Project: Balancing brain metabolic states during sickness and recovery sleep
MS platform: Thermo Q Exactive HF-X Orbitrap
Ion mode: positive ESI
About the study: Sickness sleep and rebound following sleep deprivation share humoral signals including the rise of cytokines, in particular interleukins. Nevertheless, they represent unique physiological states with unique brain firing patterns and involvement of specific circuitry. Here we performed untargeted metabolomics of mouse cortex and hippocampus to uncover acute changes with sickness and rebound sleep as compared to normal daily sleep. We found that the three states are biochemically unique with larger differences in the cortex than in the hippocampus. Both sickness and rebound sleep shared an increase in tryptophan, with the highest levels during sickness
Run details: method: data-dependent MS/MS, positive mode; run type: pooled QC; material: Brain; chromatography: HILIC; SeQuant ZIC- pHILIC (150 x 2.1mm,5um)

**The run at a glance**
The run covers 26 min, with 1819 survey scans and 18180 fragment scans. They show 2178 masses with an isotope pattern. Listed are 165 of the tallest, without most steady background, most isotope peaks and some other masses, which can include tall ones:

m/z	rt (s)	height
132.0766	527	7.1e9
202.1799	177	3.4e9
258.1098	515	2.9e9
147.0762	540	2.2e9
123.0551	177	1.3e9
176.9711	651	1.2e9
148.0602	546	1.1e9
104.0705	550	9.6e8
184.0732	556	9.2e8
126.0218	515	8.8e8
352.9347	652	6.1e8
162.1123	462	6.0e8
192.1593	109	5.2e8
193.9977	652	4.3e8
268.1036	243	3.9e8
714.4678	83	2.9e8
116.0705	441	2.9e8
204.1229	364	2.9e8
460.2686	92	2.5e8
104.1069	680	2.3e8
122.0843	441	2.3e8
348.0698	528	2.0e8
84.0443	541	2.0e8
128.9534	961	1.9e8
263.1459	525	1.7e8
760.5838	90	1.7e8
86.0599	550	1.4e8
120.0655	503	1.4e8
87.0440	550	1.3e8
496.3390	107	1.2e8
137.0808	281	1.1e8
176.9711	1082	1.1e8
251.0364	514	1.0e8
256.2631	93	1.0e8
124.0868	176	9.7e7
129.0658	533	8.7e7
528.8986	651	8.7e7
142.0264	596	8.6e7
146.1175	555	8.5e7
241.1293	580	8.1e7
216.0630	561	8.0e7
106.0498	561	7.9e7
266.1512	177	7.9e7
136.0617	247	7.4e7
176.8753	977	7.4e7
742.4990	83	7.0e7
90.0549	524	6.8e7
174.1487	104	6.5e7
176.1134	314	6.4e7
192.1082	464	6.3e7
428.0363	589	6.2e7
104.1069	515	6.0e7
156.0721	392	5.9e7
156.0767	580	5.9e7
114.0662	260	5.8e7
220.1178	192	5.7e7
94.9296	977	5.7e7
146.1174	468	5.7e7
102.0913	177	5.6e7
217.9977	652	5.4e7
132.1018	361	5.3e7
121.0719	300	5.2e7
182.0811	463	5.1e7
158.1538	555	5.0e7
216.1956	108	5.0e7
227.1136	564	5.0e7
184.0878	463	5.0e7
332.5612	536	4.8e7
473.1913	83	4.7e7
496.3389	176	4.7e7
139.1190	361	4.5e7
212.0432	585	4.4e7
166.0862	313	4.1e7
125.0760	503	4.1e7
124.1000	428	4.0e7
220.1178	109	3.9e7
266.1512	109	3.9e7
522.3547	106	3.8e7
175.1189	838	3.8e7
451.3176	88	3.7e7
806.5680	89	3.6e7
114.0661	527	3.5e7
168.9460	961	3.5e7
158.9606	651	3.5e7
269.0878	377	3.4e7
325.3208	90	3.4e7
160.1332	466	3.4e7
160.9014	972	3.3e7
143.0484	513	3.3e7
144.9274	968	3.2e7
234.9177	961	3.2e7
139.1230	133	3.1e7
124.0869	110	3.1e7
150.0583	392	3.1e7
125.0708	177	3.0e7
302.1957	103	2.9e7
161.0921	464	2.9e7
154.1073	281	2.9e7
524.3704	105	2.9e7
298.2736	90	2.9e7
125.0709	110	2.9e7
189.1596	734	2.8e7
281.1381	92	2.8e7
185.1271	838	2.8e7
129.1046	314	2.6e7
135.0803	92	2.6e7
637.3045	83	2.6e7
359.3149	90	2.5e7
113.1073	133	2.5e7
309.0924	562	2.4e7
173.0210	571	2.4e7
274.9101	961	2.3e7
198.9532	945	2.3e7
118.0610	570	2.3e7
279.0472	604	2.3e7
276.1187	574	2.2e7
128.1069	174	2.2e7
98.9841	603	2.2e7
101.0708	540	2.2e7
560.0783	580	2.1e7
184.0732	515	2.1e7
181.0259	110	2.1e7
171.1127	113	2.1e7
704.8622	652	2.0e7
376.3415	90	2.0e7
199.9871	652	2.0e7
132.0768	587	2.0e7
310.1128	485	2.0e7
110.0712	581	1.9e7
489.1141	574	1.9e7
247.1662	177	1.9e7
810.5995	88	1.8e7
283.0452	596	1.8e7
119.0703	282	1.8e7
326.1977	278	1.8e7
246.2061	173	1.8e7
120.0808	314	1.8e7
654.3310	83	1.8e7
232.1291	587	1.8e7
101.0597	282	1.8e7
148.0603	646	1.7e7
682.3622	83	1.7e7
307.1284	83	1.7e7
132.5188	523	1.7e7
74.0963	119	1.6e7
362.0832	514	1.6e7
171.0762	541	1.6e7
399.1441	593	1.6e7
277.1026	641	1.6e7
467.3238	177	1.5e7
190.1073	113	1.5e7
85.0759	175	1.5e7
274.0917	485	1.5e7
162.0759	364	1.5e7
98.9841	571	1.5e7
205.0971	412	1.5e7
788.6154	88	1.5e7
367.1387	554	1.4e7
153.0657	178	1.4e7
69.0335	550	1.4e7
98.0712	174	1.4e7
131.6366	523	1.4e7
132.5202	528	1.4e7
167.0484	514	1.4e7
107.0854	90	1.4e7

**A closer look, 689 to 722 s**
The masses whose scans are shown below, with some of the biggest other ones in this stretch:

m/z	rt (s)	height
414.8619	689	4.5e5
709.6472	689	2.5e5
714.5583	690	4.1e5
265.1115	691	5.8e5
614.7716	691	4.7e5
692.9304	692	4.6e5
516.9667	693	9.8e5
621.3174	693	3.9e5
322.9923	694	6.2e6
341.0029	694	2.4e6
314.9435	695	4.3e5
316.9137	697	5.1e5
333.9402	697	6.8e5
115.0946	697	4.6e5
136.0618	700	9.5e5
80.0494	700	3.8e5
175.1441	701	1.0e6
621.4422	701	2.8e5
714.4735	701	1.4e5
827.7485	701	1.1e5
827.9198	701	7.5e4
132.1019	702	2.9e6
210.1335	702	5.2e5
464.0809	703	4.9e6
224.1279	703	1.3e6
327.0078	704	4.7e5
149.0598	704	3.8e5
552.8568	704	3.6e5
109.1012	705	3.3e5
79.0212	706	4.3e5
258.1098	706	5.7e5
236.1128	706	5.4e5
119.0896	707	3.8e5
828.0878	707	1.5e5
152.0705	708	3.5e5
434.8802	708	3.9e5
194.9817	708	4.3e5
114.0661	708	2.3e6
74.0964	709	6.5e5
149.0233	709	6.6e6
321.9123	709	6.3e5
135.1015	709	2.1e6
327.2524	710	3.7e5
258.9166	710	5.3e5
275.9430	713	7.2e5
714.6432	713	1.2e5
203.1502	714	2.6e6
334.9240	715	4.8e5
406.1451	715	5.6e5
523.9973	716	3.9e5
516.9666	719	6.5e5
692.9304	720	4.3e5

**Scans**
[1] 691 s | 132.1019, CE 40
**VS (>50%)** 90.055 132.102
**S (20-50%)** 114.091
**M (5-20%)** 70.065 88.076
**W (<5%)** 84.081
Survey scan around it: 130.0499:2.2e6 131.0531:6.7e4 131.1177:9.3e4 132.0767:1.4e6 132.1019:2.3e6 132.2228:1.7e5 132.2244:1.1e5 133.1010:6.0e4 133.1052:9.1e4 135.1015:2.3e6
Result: [M+H]+ of C6H13NO2; a weak lead is 4-(2-Hydroxyethyl)morpholine, OCCN1CCOCC1 or something close to it.
Peaks:
132.102 precursor
114.091 C6H12NO+
90.055 C3H8NO2+
88.076 C4H10NO+
84.081 C5H10N+
70.065 C4H8N+

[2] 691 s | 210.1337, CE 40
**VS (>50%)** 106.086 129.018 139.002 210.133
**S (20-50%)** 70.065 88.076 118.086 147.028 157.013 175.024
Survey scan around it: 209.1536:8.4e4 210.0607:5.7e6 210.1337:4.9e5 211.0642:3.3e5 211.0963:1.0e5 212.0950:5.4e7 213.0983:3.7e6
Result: Ion formula probably C8H20NO5+. The spectrum may be mixed.

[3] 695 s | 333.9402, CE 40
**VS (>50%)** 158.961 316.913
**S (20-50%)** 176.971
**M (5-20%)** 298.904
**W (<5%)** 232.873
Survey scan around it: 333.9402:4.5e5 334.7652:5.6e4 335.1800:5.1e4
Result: Likely inorganic or metal-containing ion.

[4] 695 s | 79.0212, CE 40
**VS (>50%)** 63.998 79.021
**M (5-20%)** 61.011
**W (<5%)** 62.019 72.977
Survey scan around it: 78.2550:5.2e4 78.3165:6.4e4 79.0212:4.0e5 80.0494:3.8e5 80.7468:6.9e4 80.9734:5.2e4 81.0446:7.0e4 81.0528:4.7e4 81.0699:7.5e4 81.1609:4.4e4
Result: Tentatively Dimethyl sulfoxide, C[S+](C)[O-] (C2H6OS, [M+H]+).
Peaks:
79.021 precursor
61.011 C2H5S+
Chance of each structure for C2H6OS [M+H]+:
Dimethyl sulfoxide, C[S+](C)[O-] (0.65)
other (0.35)

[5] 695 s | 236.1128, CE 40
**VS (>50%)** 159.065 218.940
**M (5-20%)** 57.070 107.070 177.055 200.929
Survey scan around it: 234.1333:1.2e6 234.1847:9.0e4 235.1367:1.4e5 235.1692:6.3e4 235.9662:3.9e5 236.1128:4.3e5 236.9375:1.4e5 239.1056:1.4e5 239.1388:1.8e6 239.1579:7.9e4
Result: [M+NH4]+ of C9H14O6; probably triacetin, CC(=O)OCC(COC(C)=O)OC(C)=O or a near isomer.
Peaks:
159.065 C7H11O4+
107.070 C4H11O3+
57.070 C4H9+
Chance of each structure for C9H14O6 [M+NH4]+:
triacetin, CC(=O)OCC(COC(C)=O)OC(C)=O (0.39)
1,1-diacetyloxypropan-2-yl acetate, CC(=O)OC(C)C(OC(C)=O)OC(C)=O (0.07)
other (0.54)

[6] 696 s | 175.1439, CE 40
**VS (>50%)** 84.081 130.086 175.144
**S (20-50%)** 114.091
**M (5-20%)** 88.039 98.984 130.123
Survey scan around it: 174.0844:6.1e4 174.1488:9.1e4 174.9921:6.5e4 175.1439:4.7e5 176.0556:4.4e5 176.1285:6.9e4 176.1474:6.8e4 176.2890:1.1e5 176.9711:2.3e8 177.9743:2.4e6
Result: C8H19N2O2+; most likely C8H18N2O2 as [M+H]+. No structure assigned.
Peaks:
175.144 precursor
130.123 C7H16NO+
130.086 C6H12NO2+
114.091 C6H12NO+
88.039 C3H6NO2+
84.081 C5H10N+
Chance of each structure for C8H18N2O2 [M+H]+:
N6,N6-Dimethyllysine, CN(C)CCCCC(N)C(=O)O (0.37)
2-amino-6-(ethylamino)hexanoic acid, CCNCCCCC(N)C(=O)O (0.05)
other (0.58)

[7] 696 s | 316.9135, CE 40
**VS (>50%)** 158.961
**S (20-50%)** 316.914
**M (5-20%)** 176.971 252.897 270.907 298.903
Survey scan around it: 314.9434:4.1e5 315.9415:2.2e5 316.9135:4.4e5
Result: Likely inorganic or metal-containing ion.

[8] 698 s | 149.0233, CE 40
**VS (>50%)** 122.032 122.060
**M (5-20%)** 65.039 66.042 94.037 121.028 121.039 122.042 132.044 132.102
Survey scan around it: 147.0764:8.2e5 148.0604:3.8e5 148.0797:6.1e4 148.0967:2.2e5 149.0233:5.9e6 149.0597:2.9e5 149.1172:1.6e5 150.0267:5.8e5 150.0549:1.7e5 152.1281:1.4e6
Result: Ion formula probably C8H5O3+. Much of the strong signal is not assigned to this ion.

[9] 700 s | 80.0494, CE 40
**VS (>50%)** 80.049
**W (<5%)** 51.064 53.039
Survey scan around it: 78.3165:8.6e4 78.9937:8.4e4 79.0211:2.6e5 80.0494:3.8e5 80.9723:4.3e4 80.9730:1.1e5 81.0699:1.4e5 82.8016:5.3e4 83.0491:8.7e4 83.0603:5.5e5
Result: Composition C5H6N+; not identified further.
Peaks:
80.049 precursor
53.039 C4H5+

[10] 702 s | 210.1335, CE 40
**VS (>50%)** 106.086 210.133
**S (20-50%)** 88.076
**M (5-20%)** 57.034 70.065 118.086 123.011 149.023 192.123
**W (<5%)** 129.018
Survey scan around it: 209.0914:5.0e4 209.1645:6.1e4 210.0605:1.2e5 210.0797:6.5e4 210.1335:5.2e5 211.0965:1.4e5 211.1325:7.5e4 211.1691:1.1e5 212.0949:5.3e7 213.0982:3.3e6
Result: Composition C8H20NO5+; not identified further.
Peaks:
210.133 precursor
192.123 C8H18NO4+
118.086 C5H12NO2+
106.086 C4H12NO2+
88.076 C4H10NO+
70.065 C4H8N+
57.034 C3H5O+

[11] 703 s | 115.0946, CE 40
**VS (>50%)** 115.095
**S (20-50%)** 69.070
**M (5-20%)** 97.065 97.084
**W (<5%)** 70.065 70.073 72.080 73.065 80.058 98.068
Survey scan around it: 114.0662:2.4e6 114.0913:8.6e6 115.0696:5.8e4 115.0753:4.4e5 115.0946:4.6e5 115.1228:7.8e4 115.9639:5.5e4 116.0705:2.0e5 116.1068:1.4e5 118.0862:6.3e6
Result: C6H12NO+; most likely C6H11NO as [M+H]+. No structure assigned. The selected precursor is its M+1 isotope peak. The spectrum may be mixed.

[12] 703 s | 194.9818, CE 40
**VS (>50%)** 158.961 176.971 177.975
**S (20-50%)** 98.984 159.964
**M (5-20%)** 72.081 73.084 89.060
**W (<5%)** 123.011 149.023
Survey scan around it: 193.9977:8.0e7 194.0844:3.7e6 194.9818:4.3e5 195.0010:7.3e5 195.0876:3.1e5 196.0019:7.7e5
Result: Composition CH9O7P2+; not identified further. Another ion of the same compound would help confirm this.
Peaks:
176.971 CH7O6P2+
158.961 CH5O5P2+
98.984 H4O4P+

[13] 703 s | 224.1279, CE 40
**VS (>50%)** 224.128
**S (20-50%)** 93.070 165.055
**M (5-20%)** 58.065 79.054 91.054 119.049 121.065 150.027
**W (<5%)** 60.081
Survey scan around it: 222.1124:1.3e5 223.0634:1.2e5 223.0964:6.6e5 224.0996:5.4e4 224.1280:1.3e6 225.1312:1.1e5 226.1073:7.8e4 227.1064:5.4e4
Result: Composition C12H18NO3+; not identified further.
Peaks:
224.128 precursor
165.055 C9H9O3+
121.065 C8H9O+
119.049 C8H7O+
93.070 C7H9+
91.054 C7H7+
79.054 C6H7+
60.081 C3H10N+
58.065 C3H8N+
Chance of each structure for C12H18NO3 [M]+:
tyrosine betaine, C[N+](C)(C)C(Cc1ccc(O)cc1)C(=O)O (0.10)
C[N+](C)(C)CC(OC(=O)O)c1ccccc1 (in silico) (0.05)
other (0.85)

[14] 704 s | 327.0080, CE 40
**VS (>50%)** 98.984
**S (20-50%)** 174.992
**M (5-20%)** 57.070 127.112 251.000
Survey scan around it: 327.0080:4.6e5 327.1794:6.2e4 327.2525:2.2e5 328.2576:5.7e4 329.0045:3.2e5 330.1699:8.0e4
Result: Composition C9H19Cl3O4P+; not identified further.
Peaks:
127.112 C8H15O+
57.070 C4H9+
Chance of each structure for C9H18Cl3O4P [M+H]+:
Tris(1-chloro-2-propyl)phosphate, CC(CCl)OP(=O)(OC(C)CCl)OC(C)CCl (0.28)
bis(1-chloropropan-2-yl) 2-chloropropyl phosphate, CC(Cl)COP(=O)(OC(C)CCl)OC(C)CCl (0.05)
Tris(2-chloropropyl) phosphate, CC(Cl)COP(=O)(OCC(C)Cl)OCC(C)Cl (0.04)
other (0.63)

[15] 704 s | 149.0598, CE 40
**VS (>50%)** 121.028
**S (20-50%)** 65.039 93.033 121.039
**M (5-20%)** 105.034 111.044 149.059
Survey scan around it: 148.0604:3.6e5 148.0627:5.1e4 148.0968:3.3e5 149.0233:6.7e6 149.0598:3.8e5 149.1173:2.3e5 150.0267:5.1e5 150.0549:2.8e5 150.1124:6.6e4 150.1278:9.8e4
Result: Composition C9H9O2+; not identified further.
Peaks:
149.059 precursor
121.028 C7H5O2+
111.044 C6H7O2+
105.034 C7H5O+
93.033 C6H5O+
65.039 C5H5+
Chance of each structure for C9H10O3 [M+H-H2O]+:
Ethyl salicylate, CCOC(=O)c1ccccc1O (0.20)
2-Ethoxybenzoic acid, CCOc1ccccc1C(=O)O (0.03)
other (0.77)

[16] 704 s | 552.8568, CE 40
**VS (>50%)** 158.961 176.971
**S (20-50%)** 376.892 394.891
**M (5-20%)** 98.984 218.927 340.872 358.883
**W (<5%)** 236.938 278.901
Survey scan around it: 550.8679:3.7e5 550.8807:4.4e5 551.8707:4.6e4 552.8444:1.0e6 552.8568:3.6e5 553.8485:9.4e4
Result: Likely inorganic or metal-containing ion. The spectrum may be mixed.

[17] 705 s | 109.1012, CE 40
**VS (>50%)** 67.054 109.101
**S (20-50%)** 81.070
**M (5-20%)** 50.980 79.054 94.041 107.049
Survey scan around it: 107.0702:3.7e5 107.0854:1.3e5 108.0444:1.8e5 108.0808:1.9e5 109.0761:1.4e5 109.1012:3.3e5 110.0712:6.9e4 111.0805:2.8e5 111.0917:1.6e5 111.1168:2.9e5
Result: Composition C8H13+; not identified further.
Peaks:
109.101 precursor
81.070 C6H9+
79.054 C6H7+
67.054 C5H7+

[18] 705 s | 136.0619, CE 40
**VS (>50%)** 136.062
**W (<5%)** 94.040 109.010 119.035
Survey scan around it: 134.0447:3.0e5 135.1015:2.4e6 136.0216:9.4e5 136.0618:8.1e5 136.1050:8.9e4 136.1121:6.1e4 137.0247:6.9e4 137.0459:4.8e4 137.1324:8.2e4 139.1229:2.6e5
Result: Composition C5H6N5+; not identified further.
Peaks:
136.062 precursor
119.035 C5H3N4+
94.040 C4H4N3+

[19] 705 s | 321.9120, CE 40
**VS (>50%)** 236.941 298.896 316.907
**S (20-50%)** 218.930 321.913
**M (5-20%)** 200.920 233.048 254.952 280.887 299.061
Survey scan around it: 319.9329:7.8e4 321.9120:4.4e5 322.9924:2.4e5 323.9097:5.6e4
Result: Likely inorganic or metal-containing ion.

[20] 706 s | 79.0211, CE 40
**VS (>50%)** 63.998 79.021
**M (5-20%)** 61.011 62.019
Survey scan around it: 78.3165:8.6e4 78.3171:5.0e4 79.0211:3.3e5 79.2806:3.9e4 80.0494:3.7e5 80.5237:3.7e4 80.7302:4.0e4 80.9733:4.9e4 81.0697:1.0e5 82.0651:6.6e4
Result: Tentatively Dimethyl sulfoxide, C[S+](C)[O-] (C2H6OS, [M+H]+).
Peaks:
79.021 precursor
61.011 C2H5S+
Chance of each structure for C2H6OS [M+H]+:
Dimethyl sulfoxide, C[S+](C)[O-] (0.65)
other (0.35)

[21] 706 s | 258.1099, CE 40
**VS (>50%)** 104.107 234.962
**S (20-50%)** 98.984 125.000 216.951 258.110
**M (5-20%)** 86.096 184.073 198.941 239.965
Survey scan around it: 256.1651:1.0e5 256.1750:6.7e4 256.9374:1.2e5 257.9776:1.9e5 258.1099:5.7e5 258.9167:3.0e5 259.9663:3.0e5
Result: Composition C8H21NO6P+; not identified further. Class: Glycerophospholipids.
Peaks:
258.110 precursor
184.073 C5H15NO4P+
125.000 C2H6O4P+
104.107 C5H14NO+
98.984 H4O4P+
86.096 C5H12N+

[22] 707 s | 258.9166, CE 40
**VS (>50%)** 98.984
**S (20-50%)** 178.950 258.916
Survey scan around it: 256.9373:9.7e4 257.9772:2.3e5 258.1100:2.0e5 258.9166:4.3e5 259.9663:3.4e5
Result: Likely inorganic or metal-containing ion.

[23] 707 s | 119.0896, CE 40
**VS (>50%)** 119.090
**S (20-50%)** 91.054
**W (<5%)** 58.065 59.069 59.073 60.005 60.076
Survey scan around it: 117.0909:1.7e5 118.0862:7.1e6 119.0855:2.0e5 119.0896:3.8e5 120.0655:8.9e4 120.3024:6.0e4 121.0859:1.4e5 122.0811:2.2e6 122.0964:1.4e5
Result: No confident formula. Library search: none.

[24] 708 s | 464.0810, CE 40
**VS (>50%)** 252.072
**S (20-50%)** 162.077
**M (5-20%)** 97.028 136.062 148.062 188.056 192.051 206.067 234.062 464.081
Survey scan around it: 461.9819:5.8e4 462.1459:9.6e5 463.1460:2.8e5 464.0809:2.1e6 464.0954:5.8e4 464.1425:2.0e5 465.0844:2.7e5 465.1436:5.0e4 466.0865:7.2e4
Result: [M+H]+, C14H18N5O11P, O=C(O)CC(Nc1ncnc2c1ncn2C1OC(COP(=O)(O)O)C(O)C1O)C(=O)O, 2-[[9-[(2S,3S,4R,5R)-3,4-dihydroxy-5-(phosphonooxymethyl)oxolan-2-yl]purin-6-yl]amino]butanedioic acid [level 2] A positional isomer or stereoisomer could give the same spectrum.
Peaks:
464.081 precursor
252.072 C9H10N5O4+ from *n1cnc2c(NC(CC(=O)O)C(=O)O)ncnc21
234.062 C9H8N5O3+
206.067 C8H8N5O2+
192.051 C7H6N5O2+
188.056 C8H6N5O+
162.077 C7H8N5+
136.062 C5H6N5+ protonated adenine
97.028 C5H5O2+

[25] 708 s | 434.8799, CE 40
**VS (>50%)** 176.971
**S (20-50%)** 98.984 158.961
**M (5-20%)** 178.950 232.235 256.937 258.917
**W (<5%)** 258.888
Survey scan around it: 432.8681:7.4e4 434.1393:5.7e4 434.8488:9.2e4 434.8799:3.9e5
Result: Likely inorganic or metal-containing ion.

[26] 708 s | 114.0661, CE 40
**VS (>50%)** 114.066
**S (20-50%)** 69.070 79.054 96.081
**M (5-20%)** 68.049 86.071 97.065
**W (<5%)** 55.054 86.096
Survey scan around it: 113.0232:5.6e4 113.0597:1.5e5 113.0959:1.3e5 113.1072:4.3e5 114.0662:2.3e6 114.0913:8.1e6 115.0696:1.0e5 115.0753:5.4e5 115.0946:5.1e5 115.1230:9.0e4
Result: Composition C4H8N3O+; not identified further. Another ion of the same compound would help confirm this. The spectrum may be mixed.

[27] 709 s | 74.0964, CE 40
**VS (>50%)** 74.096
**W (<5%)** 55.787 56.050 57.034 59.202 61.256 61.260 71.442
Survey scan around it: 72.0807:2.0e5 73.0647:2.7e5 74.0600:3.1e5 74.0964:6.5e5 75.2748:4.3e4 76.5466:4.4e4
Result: Composition C4H12N+; not identified further.

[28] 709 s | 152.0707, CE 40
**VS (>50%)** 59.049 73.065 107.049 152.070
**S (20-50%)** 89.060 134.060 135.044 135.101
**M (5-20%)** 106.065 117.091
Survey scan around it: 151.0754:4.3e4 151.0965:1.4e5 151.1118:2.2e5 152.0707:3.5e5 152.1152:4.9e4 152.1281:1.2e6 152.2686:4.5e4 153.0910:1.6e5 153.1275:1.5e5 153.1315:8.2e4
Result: Composition C8H10NO2+; not identified further.
Peaks:
152.070 precursor
135.044 C8H7O2+
134.060 C8H8NO+
107.049 C7H7O+
106.065 C7H8N+
59.049 C3H7O+

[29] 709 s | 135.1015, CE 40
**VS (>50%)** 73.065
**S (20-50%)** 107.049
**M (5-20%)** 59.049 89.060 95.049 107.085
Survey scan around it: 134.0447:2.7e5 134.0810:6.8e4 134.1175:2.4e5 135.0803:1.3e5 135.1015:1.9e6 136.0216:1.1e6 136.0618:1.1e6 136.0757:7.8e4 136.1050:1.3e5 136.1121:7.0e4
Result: [M+H]+ of C6H14O3; a weak lead is 2-(2-Ethoxyethoxy)ethanol, CCOCCOCCO or something close to it. Class: Organooxygen compounds.
Peaks:
89.060 C4H9O2+
73.065 C4H9O+
59.049 C3H7O+
Chance of each structure for C6H14O3 [M+H]+:
2-(2-Ethoxyethoxy)ethanol, CCOCCOCCO (0.45)
other (0.55)

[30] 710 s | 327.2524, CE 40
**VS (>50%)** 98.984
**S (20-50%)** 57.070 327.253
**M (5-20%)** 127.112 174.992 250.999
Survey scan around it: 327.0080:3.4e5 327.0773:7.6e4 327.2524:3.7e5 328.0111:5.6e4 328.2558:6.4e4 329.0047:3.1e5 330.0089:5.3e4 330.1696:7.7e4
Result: Ion formula probably C19H35O4+. The call may need more than this one scan. Much of the strong signal is not assigned to this ion. The spectrum may be mixed.

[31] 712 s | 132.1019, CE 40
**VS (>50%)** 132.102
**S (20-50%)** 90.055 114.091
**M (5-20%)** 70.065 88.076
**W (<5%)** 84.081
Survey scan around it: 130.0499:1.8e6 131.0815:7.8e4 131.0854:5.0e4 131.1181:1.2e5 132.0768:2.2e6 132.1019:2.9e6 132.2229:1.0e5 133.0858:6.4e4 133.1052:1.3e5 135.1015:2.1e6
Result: [M+H]+ of C6H13NO2; a weak lead is 4-(2-Hydroxyethyl)morpholine, OCCN1CCOCC1 or something close to it.
Peaks:
132.102 precursor
114.091 C6H12NO+
90.055 C3H8NO2+
88.076 C4H10NO+
84.081 C5H10N+
70.065 C4H8N+

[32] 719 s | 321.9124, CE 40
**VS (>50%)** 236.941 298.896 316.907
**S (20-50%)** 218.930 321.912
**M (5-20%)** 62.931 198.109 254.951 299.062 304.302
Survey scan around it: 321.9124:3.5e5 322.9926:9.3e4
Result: Likely inorganic or metal-containing ion.

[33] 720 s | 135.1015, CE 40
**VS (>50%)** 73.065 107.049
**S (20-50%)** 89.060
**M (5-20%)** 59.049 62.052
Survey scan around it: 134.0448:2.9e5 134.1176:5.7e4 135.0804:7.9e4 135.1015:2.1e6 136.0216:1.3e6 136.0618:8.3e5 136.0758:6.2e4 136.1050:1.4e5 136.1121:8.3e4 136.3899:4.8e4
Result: C6H15O3+; most likely C6H14O3 as [M+H]+. No structure assigned.
Peaks:
89.060 C4H9O2+
73.065 C4H9O+
59.049 C3H7O+
Chance of each structure for C6H14O3 [M+H]+:
2-(2-Ethoxyethoxy)ethanol, CCOCCOCCO (0.48)
other (0.52)

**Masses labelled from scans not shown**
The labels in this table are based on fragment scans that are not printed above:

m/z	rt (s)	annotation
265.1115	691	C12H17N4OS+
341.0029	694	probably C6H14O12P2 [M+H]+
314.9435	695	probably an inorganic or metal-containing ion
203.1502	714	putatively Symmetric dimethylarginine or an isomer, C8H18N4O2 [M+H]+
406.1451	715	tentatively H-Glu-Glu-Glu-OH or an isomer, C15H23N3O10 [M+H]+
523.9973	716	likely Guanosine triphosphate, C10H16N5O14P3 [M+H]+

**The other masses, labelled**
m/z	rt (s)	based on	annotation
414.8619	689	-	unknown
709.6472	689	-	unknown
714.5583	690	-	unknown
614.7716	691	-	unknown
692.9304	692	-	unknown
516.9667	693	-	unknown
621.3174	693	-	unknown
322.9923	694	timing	probably [M+H-H2O]+ of the molecule that gives 341.0029 (C6H14O12P2)
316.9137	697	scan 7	probably an inorganic or metal-containing ion
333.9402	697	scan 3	probably an inorganic or metal-containing ion
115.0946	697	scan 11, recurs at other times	perhaps an isotope peak of C6H12NO+ (perhaps background, or a peak's tail)
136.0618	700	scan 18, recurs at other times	C5H6N5+ (perhaps background, or a peak's tail)
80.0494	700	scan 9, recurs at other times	C5H6N+ (perhaps background, or a peak's tail)
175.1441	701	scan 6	probably C8H18N2O2 [M+H]+
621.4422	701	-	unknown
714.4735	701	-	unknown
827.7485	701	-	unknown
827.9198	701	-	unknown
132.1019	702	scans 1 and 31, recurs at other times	tentatively 4-(2-Hydroxyethyl)morpholine or an isomer, C6H13NO2 [M+H]+, usually a lab contaminant (perhaps background, or a peak's tail)
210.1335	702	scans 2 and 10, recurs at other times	tentatively C8H20NO5+ (the spectrum may be mixed) (perhaps background, or a peak's tail)
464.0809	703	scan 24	putatively 2-[[9-[(2S,3S,4R,5R)-3,4-dihydroxy-5-(phosphonooxymethyl)oxolan-2-yl]purin-6-yl]amino]butanedioic acid, C14H18N5O11P [M+H]+
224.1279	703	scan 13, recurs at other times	C12H18NO3+ (perhaps background, or a peak's tail)
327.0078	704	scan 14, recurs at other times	C9H19Cl3O4P+ (perhaps background, or a peak's tail)
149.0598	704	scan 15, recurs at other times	C9H9O2+ (perhaps background, or a peak's tail)
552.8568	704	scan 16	probably an inorganic or metal-containing ion
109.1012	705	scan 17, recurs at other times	C8H13+ (perhaps background, or a peak's tail)
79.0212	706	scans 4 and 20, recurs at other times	tentatively Dimethyl sulfoxide, C2H6OS [M+H]+, usually a lab contaminant (perhaps background, or a peak's tail)
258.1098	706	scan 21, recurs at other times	C8H21NO6P+ (perhaps background, or a peak's tail)
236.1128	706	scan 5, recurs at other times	likely triacetin or an isomer, C9H14O6 [M+NH4]+ (perhaps background, or a peak's tail)
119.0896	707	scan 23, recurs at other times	unknown (perhaps background, or a peak's tail)
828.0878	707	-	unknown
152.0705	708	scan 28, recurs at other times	C8H10NO2+ (perhaps background, or a peak's tail)
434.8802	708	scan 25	probably an inorganic or metal-containing ion
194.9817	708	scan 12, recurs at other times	probably CH9O7P2+ (perhaps background, or a peak's tail)
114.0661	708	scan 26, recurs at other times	probably C4H8N3O+ (the spectrum may be mixed) (perhaps background, or a peak's tail)
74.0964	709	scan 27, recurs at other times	probably C4H12N+ (perhaps background, or a peak's tail)
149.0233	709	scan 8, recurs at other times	tentatively C8H5O3+ (the spectrum may be mixed) (perhaps background, or a peak's tail)
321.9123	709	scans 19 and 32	probably an inorganic or metal-containing ion
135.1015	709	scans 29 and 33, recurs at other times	tentatively 2-(2-Ethoxyethoxy)ethanol or an isomer, C6H14O3 [M+H]+, usually a lab contaminant (perhaps background, or a peak's tail)
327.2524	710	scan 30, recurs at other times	tentatively C19H35O4+ (the spectrum may be mixed) (perhaps background, or a peak's tail)
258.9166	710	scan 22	probably an inorganic or metal-containing ion
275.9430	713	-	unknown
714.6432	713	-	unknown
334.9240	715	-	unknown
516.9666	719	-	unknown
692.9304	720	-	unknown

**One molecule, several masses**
- At 694 s, 2 masses probably come from one molecule, C6H14O12P2: 341.0029 [M+H]+ and 322.9923 [M+H-H2O]+.